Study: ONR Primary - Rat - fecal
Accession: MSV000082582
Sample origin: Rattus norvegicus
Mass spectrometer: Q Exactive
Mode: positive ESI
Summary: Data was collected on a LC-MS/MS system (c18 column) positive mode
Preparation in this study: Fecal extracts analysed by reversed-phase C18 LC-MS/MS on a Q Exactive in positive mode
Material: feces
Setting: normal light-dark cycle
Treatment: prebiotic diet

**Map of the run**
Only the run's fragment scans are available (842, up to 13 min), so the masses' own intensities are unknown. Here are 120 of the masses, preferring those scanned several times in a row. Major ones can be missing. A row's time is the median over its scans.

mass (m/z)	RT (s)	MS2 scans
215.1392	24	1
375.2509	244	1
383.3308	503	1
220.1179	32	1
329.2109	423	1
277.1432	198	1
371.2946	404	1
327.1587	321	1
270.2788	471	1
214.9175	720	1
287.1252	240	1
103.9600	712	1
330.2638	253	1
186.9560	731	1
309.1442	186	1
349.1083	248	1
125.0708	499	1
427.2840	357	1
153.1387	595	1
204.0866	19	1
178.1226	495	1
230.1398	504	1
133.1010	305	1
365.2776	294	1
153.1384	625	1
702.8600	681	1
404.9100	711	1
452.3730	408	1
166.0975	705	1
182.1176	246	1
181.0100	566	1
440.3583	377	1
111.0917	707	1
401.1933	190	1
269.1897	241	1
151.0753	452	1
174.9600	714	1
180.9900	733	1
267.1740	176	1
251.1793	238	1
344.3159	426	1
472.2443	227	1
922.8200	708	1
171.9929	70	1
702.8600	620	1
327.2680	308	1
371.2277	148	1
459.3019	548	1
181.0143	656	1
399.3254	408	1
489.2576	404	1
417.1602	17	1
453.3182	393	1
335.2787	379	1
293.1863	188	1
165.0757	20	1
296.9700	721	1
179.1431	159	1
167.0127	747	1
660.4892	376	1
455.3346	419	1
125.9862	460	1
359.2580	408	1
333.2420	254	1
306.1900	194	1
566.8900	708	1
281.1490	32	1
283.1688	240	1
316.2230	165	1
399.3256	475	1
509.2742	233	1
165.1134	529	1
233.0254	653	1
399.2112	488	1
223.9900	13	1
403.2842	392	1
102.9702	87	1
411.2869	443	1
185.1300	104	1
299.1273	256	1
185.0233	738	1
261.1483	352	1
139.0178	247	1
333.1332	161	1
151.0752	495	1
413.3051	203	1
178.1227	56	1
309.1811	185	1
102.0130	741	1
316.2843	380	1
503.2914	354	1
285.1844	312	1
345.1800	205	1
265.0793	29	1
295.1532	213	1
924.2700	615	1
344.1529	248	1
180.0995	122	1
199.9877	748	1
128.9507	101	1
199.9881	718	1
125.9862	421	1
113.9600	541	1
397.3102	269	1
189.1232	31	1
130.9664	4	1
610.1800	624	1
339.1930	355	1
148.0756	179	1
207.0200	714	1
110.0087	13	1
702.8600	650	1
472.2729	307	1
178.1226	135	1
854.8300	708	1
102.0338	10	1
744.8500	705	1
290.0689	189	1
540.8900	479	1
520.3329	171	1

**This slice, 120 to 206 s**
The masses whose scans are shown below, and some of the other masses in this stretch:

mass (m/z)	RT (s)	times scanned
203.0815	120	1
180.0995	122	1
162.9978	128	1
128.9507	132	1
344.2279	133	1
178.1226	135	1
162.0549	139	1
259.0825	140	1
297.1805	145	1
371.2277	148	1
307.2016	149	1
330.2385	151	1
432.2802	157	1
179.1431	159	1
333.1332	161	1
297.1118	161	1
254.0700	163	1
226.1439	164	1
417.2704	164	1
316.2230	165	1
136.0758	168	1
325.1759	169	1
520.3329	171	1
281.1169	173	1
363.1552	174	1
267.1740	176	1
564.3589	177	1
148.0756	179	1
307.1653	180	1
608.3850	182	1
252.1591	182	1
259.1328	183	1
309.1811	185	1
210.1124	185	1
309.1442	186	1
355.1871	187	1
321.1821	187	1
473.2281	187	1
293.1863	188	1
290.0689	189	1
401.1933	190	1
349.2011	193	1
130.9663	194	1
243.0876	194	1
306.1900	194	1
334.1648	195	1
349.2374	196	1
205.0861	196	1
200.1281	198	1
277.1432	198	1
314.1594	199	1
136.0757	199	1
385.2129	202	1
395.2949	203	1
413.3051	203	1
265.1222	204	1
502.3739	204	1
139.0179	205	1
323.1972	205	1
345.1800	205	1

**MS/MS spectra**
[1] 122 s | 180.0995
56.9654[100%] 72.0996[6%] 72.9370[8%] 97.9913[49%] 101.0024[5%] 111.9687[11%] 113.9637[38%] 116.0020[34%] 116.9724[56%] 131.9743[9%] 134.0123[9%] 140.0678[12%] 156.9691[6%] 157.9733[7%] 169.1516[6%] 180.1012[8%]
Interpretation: Composition C8H15NNaO2+; not identified further. Another ion of the same compound would help confirm this. Much of the strong signal is not assigned to this ion.

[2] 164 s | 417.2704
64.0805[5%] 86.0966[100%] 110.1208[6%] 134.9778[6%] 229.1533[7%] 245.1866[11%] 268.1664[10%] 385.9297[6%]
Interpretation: Ion C19H37N4O6+, likely [M+H]+ of C19H36N4O6; structure open. Likely class: Polypeptides.
Peak formulas, by exact mass:
- 86.0966: C5H12N+
- 245.1866: C12H25N2O3+
- 268.1664: C13H22N3O3+
Possible structures for C19H36N4O6 [M+H]+ (probability):
- CCC(C)C(NC(=O)C(CC(C)C)NC(=O)C(NC(=O)C(C)N)C(C)O)C(=O)O (in silico): 7%
- CCC(C)C(NC(=O)C(NC(=O)C(C)N)C(C)O)C(=O)NC(CC(C)C)C(=O)O (in silico): 4%
- CCC(C)C(NC(=O)C(NC(=O)C(NC(=O)C(C)N)C(C)O)C(C)CC)C(=O)O (in silico): 3%
- none of these: 86%

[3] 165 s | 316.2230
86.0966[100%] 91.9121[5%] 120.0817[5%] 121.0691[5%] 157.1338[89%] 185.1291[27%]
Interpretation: Ion C15H30N3O4+, likely [M+H]+ of C15H29N3O4; structure open.
Peak formulas, by exact mass:
- 86.0966: C5H12N+
- 120.0817: C8H10N+
- 157.1338: C8H17N2O+
- 185.1291: C9H17N2O2+
Possible structures for C15H29N3O4 [M+H]+ (probability):
- Ala-Ile-Ile, CCC(C)C(NC(=O)C(NC(=O)C(C)N)C(C)CC)C(=O)O: 8%
- Ala-Ile-Leu, CCC(C)C(NC(=O)C(C)N)C(=O)NC(CC(C)C)C(=O)O: 6%
- Ala-Leu-Ile, CCC(C)C(NC(=O)C(CC(C)C)NC(=O)C(C)N)C(=O)O: 5%
- Ala-Leu-Leu, CC(C)CC(NC(=O)C(CC(C)C)NC(=O)C(C)N)C(=O)O: 3%
- none of these: 78%

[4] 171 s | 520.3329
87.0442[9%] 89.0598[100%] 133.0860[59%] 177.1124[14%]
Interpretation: Neutral formula C22H46O12 ([M+NH4]+); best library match undecaethylene glycol, SMILES OCCOCCOCCOCCOCCOCCOCCOCCOCCOCCOCCO. Regioisomers cannot be ruled out by MS2.
Peak formulas, by exact mass:
- 87.0442: C4H7O2+
- 89.0598: C4H9O2+ (piece *CCOCCO)
- 133.0860: C6H13O3+ (piece *CCOCCOCCO)
- 177.1124: C8H17O4+ (piece *CCOCCOCCOCCO)

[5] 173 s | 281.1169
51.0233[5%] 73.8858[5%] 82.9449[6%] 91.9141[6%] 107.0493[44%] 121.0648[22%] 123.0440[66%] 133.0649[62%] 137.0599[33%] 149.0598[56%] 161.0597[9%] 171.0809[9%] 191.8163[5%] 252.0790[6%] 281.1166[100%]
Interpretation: Composition C18H17O3+; not identified further.
Peak formulas, by exact mass:
- 51.0233: C4H3+
- 107.0493: C7H7O+
- 121.0648: C8H9O+
- 123.0440: C7H7O2+
- 133.0649: C9H9O+
- 137.0599: C8H9O2+
- 149.0598: C9H9O2+
- 161.0597: C10H9O2+
- 171.0809: C12H11O+
- 281.1166: C18H17O3+ precursor

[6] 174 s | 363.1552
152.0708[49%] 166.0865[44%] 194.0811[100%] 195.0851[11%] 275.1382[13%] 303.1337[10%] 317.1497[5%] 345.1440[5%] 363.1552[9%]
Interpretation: Ion formula probably C18H23N2O6+.
Peak formulas, by exact mass:
- 152.0708: C8H10NO2+
- 166.0865: C9H12NO2+
- 194.0811: C10H12NO3+
- 275.1382: C15H19N2O3+
- 303.1337: C16H19N2O4+
- 317.1497: C17H21N2O4+
- 345.1440: C18H21N2O5+
- 363.1552: C18H23N2O6+ precursor

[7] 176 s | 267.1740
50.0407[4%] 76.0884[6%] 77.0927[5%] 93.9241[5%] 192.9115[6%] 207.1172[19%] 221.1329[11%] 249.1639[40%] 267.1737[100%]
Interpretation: Composition C19H23O+; not identified further.
Peak formulas, by exact mass:
- 207.1172: C16H15+
- 221.1329: C17H17+
- 249.1639: C19H21+
- 267.1737: C19H23O+ precursor

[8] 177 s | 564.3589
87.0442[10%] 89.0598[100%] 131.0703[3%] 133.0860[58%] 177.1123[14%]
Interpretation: C24H50O13, seen as [M+NH4]+. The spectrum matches dodecaethylene glycol, C(COCCOCCOCCO)OCCOCCOCCOCCOCCOCCOCCOCCO (MSI level 2).
Peak formulas, by exact mass:
- 87.0442: C4H7O2+
- 89.0598: C4H9O2+ (piece *CCOCCO)
- 131.0703: C6H11O3+
- 133.0860: C6H13O3+ (piece *CCOCCOCCO)
- 177.1123: C8H17O4+ (piece *CCOCCOCCOCCO)

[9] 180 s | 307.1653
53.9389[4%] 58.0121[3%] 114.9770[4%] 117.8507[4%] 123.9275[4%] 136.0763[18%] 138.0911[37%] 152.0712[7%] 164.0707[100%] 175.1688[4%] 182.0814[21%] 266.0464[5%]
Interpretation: Composition C16H23N2O4+; not identified further.
Peak formulas, by exact mass:
- 136.0763: C8H10NO+
- 138.0911: C8H12NO+
- 152.0712: C8H10NO2+
- 164.0707: C9H10NO2+
- 182.0814: C9H12NO3+

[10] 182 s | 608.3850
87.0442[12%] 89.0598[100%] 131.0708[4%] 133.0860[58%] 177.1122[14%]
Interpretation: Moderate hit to HO-PEG13-OH, OCCOCCOCCOCCOCCOCCOCCOCCOCCOCCOCCOCCOCCO; C26H54O14 as [M+NH4]+. The formula is firmer than the structure.
Peak formulas, by exact mass:
- 87.0442: C4H7O2+
- 89.0598: C4H9O2+
- 133.0860: C6H13O3+
- 177.1122: C8H17O4+

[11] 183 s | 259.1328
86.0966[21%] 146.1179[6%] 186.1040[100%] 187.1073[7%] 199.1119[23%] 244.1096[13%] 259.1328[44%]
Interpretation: Level 4: C16H19O3+.
Peak formulas, by exact mass:
- 186.1040: C13H14O+•
- 199.1119: C14H15O+
- 244.1096: C15H16O3+•
- 259.1328: C16H19O3+ precursor

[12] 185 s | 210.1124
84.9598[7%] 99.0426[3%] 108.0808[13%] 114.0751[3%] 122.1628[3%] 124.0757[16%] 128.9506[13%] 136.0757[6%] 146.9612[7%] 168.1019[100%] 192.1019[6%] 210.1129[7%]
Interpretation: Composition C11H16NO3+; not identified further.
Peak formulas, by exact mass:
- 108.0808: C7H10N+
- 124.0757: C7H10NO+
- 136.0757: C8H10NO+
- 168.1019: C9H14NO2+
- 192.1019: C11H14NO2+
- 210.1129: C11H16NO3+ precursor

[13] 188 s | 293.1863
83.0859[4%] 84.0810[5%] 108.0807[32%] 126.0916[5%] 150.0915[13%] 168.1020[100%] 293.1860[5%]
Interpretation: Composition C16H25N2O3+; not identified further.
Peak formulas, by exact mass:
- 84.0810: C5H10N+
- 108.0807: C7H10N+
- 126.0916: C7H12NO+
- 150.0915: C9H12NO+
- 168.1020: C9H14NO2+
- 293.1860: C16H25N2O3+ precursor

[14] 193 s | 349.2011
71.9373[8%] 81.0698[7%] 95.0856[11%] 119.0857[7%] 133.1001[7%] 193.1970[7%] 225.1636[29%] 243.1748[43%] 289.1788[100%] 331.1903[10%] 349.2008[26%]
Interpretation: Ion C20H29O5+, likely [M+H]+ of C20H28O5; structure open.
Peak formulas, by exact mass:
- 81.0698: C6H9+
- 95.0856: C7H11+
- 119.0857: C9H11+
- 225.1636: C17H21+
- 243.1748: C17H23O+
- 289.1788: C18H25O3+
- 331.1903: C20H27O4+
- 349.2008: C20H29O5+ precursor
Possible structures for C20H28O5 [M+H]+ (probability):
- Gibberellin A53, C=C1CC23CC1(O)CCC2C1(C)CCCC(C)(C(=O)O)C1C3C(=O)O: 18%
- CC(=O)OC1CCC2(C)C(C1)CC1OC3OC(=O)C4(C)CCC2C1C34: 7%
- none of these: 75%

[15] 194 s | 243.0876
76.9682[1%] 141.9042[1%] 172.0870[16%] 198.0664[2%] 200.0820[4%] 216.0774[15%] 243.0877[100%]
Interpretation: Best structure, with high confidence: lumichrome, Cc1cc2nc3[nH]c(=O)[nH]c(=O)c3nc2cc1C (C12H10N4O2, [M+H]+). Likely class: Pteridines and derivatives.
Peak formulas, by exact mass:
- 172.0870: C10H10N3+
- 198.0664: C11H8N3O+
- 200.0820: C11H10N3O+
- 216.0774: C11H10N3O2+
- 243.0877: C12H11N4O2+ precursor
Possible structures for C12H10N4O2 [M+H]+ (probability):
- lumichrome, Cc1cc2nc3[nH]c(=O)[nH]c(=O)c3nc2cc1C: 95%
- none of these: 5%

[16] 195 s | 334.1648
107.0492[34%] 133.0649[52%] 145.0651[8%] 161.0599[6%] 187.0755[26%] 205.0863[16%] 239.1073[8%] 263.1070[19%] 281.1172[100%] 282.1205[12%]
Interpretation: Composition C18H24NO5+; not identified further.
Peak formulas, by exact mass:
- 107.0492: C7H7O+
- 133.0649: C9H9O+
- 145.0651: C10H9O+
- 161.0599: C10H9O2+
- 187.0755: C12H11O2+
- 205.0863: C12H13O3+
- 239.1073: C16H15O2+
- 263.1070: C18H15O2+
- 281.1172: C18H17O3+

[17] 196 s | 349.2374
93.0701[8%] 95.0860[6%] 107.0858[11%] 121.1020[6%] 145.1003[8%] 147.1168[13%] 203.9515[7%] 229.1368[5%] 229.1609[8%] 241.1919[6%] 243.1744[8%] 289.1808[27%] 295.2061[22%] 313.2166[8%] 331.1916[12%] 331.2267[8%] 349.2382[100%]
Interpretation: Composition C21H33O4+; not identified further.
Peak formulas, by exact mass:
- 93.0701: C7H9+
- 95.0860: C7H11+
- 107.0858: C8H11+
- 121.1020: C9H13+
- 145.1003: C11H13+
- 147.1168: C11H15+
- 243.1744: C17H23O+
- 289.1808: C18H25O3+
- 295.2061: C21H27O+
- 313.2166: C21H29O2+
- 331.2267: C21H31O3+
- 349.2382: C21H33O4+ precursor
Possible structures for C21H32O4 [M+H]+ (probability):
- Alfadolone, CC12CC(=O)C3C(CCC4CC(O)CCC43C)C1CCC2C(=O)CO: 33%
- CC(=O)C1(O)CCC2C3CCC4CC(O)CCC4(C)C3C(=O)CC21C: 20%
- CC12CCC(O)CC1CCC1C2C(=O)CC2(C)C1CCC(=O)C2(C)O: 8%
- CC(=O)C1(O)CCC2C3CCC4(C)CC(O)CCC4(C)C3C(=O)CC21: 7%
- CC12CC(=O)C3C(CCC4CC(O)CCC43C)C1CCC2CC(=O)O: 5%
- none of these: 27%

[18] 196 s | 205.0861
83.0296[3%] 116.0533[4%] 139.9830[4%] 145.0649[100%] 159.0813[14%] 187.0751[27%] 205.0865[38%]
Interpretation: Composition C12H13O3+; not identified further.
Peak formulas, by exact mass:
- 145.0649: C10H9O+
- 159.0813: C11H11O+
- 187.0751: C12H11O2+
- 205.0865: C12H13O3+ precursor
Possible structures for C12H12O3 [M+H]+ (probability):
- 3-(3-oxo-1,2-dihydroinden-5-yl)propanoic acid, O=C(O)CCc1ccc2c(c1)C(=O)CC2: 4%
- 2-(6-methyl-3-oxo-1,2-dihydroinden-1-yl)acetic acid, Cc1ccc2c(c1)C(CC(=O)O)CC2=O: 4%
- 2-(5-methyl-3-oxo-1,2-dihydroinden-1-yl)acetic acid, Cc1ccc2c(c1)C(=O)CC2CC(=O)O: 3%
- none of these: 89%

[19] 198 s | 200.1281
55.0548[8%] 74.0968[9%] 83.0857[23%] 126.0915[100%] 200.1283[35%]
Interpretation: Composition C10H18NO3+; not identified further.
Peak formulas, by exact mass:
- 55.0548: C4H7+
- 74.0968: C4H12N+
- 83.0857: C6H11+
- 126.0915: C7H12NO+
- 200.1283: C10H18NO3+ precursor

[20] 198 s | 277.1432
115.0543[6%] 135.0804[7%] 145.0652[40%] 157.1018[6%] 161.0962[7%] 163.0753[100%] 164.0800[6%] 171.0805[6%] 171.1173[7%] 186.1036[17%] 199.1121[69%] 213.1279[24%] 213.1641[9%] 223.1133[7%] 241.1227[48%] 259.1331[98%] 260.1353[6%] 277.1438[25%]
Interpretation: Composition C16H21O4+; not identified further.
Peak formulas, by exact mass:
- 115.0543: C9H7+
- 135.0804: C9H11O+
- 145.0652: C10H9O+
- 157.1018: C12H13+
- 161.0962: C11H13O+
- 163.0753: C10H11O2+
- 171.0805: C12H11O+
- 171.1173: C13H15+
- 186.1036: C13H14O+•
- 199.1121: C14H15O+
- 213.1279: C15H17O+
- 241.1227: C16H17O2+
- 259.1331: C16H19O3+
- 277.1438: C16H21O4+ precursor

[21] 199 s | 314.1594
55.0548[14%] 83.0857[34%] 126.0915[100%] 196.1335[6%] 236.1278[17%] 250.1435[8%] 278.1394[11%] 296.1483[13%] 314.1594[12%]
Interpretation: Composition C15H24NO6+; not identified further. Likely class: Carboxylic acids and derivatives.
Peak formulas, by exact mass:
- 55.0548: C4H7+
- 83.0857: C6H11+
- 126.0915: C7H12NO+
- 196.1335: C11H18NO2+
- 236.1278: C13H18NO3+
- 250.1435: C14H20NO3+
- 278.1394: C15H20NO4+
- 296.1483: C15H22NO5+
- 314.1594: C15H24NO6+ precursor

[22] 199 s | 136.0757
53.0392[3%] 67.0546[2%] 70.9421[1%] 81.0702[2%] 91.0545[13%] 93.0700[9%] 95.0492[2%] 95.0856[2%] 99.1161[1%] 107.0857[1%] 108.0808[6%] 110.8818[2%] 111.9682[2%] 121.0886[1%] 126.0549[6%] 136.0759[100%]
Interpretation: Composition C8H10NO+; not identified further.
Peak formulas, by exact mass:
- 53.0392: C4H5+
- 67.0546: C5H7+
- 81.0702: C6H9+
- 91.0545: C7H7+
- 93.0700: C7H9+
- 95.0492: C6H7O+
- 108.0808: C7H10N+
- 136.0759: C8H10NO+ precursor

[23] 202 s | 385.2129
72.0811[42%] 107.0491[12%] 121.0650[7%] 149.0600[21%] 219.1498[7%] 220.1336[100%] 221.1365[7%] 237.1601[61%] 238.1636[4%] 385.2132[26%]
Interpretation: Composition C22H29N2O4+; not identified further.
Peak formulas, by exact mass:
- 72.0811: C4H10N+
- 107.0491: C7H7O+
- 121.0650: C8H9O+
- 149.0600: C9H9O2+
- 219.1498: C13H19N2O+
- 220.1336: C13H18NO2+
- 237.1601: C13H21N2O2+
- 385.2132: C22H29N2O4+ precursor

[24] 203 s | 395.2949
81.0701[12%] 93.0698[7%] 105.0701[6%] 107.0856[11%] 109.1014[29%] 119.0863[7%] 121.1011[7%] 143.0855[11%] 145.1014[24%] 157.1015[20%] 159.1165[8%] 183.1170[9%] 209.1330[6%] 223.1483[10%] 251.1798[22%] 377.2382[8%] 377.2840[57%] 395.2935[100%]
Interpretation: Composition C27H39O2+; not identified further. Likely class: Steroids and steroid derivatives.
Peak formulas, by exact mass:
- 81.0701: C6H9+
- 93.0698: C7H9+
- 105.0701: C8H9+
- 107.0856: C8H11+
- 109.1014: C8H13+
- 119.0863: C9H11+
- 121.1011: C9H13+
- 143.0855: C11H11+
- 145.1014: C11H13+
- 157.1015: C12H13+
- 159.1165: C12H15+
- 183.1170: C14H15+
- 209.1330: C16H17+
- 223.1483: C17H19+
- 251.1798: C19H23+
- 377.2840: C27H37O+
- 395.2935: C27H39O2+ precursor

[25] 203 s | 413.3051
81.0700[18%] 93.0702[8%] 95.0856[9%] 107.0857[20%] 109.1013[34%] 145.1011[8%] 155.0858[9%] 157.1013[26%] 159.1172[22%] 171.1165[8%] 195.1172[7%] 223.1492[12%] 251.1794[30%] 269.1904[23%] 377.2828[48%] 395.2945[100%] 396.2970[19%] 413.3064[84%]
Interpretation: Composition C27H41O3+; not identified further. Likely class: Steroids and steroid derivatives.
Peak formulas, by exact mass:
- 81.0700: C6H9+
- 93.0702: C7H9+
- 95.0856: C7H11+
- 107.0857: C8H11+
- 109.1013: C8H13+
- 145.1011: C11H13+
- 155.0858: C12H11+
- 157.1013: C12H13+
- 159.1172: C12H15+
- 171.1165: C13H15+
- 195.1172: C15H15+
- 223.1492: C17H19+
- 251.1794: C19H23+
- 269.1904: C19H25O+
- 377.2828: C27H37O+
- 395.2945: C27H39O2+
- 413.3064: C27H41O3+ precursor

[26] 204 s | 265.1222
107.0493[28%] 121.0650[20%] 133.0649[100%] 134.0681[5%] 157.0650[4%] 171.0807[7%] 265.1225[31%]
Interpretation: Composition C18H17O2+; not identified further.
Peak formulas, by exact mass:
- 107.0493: C7H7O+
- 121.0650: C8H9O+
- 133.0649: C9H9O+
- 157.0650: C11H9O+
- 171.0807: C12H11O+
- 265.1225: C18H17O2+ precursor

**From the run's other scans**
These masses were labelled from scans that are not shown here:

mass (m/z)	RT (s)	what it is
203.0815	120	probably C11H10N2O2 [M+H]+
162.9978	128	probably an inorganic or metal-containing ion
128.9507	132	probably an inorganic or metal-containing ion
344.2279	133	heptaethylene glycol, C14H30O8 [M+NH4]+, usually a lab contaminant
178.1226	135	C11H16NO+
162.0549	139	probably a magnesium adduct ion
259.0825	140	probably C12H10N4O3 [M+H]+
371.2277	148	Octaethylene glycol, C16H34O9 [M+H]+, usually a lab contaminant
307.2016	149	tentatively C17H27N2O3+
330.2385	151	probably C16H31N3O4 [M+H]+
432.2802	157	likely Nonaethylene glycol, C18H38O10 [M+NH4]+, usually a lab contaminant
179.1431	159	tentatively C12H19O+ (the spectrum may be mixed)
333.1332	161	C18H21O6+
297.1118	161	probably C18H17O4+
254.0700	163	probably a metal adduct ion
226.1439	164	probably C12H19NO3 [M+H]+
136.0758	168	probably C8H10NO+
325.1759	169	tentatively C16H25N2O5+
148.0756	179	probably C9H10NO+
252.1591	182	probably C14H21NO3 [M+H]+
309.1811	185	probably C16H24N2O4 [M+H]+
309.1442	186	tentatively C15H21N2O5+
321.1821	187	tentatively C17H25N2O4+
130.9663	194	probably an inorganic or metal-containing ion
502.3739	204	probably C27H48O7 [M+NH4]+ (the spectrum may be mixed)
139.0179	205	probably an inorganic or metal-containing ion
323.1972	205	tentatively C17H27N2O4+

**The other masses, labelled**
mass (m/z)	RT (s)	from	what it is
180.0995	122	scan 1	probably C8H15NNaO2+ (the spectrum may be mixed)
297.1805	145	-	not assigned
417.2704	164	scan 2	probably C19H36N4O6 [M+H]+
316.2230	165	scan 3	probably C15H29N3O4 [M+H]+
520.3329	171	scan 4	putatively undecaethylene glycol, C22H46O12 [M+NH4]+, usually a lab contaminant
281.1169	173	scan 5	C18H17O3+
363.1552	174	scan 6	tentatively C18H23N2O6+
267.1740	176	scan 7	C19H23O+
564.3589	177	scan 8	putatively dodecaethylene glycol, C24H50O13 [M+NH4]+, usually a lab contaminant
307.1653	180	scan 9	C16H23N2O4+
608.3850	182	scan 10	tentatively HO-PEG13-OH or an isomer, C26H54O14 [M+NH4]+, usually a lab contaminant
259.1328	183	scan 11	C16H19O3+
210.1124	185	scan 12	C11H16NO3+
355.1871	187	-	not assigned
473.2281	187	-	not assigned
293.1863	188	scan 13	C16H25N2O3+
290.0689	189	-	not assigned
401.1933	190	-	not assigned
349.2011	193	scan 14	probably C20H28O5 [M+H]+
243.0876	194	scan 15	lumichrome, C12H10N4O2 [M+H]+
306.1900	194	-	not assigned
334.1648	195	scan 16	C18H24NO5+
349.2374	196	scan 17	C21H33O4+
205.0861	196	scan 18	C12H13O3+
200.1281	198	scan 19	C10H18NO3+
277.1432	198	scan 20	C16H21O4+
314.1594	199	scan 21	C15H24NO6+
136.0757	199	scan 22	C8H10NO+
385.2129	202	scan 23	C22H29N2O4+
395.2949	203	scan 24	C27H39O2+
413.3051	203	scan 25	C27H41O3+
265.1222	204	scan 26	C18H17O2+
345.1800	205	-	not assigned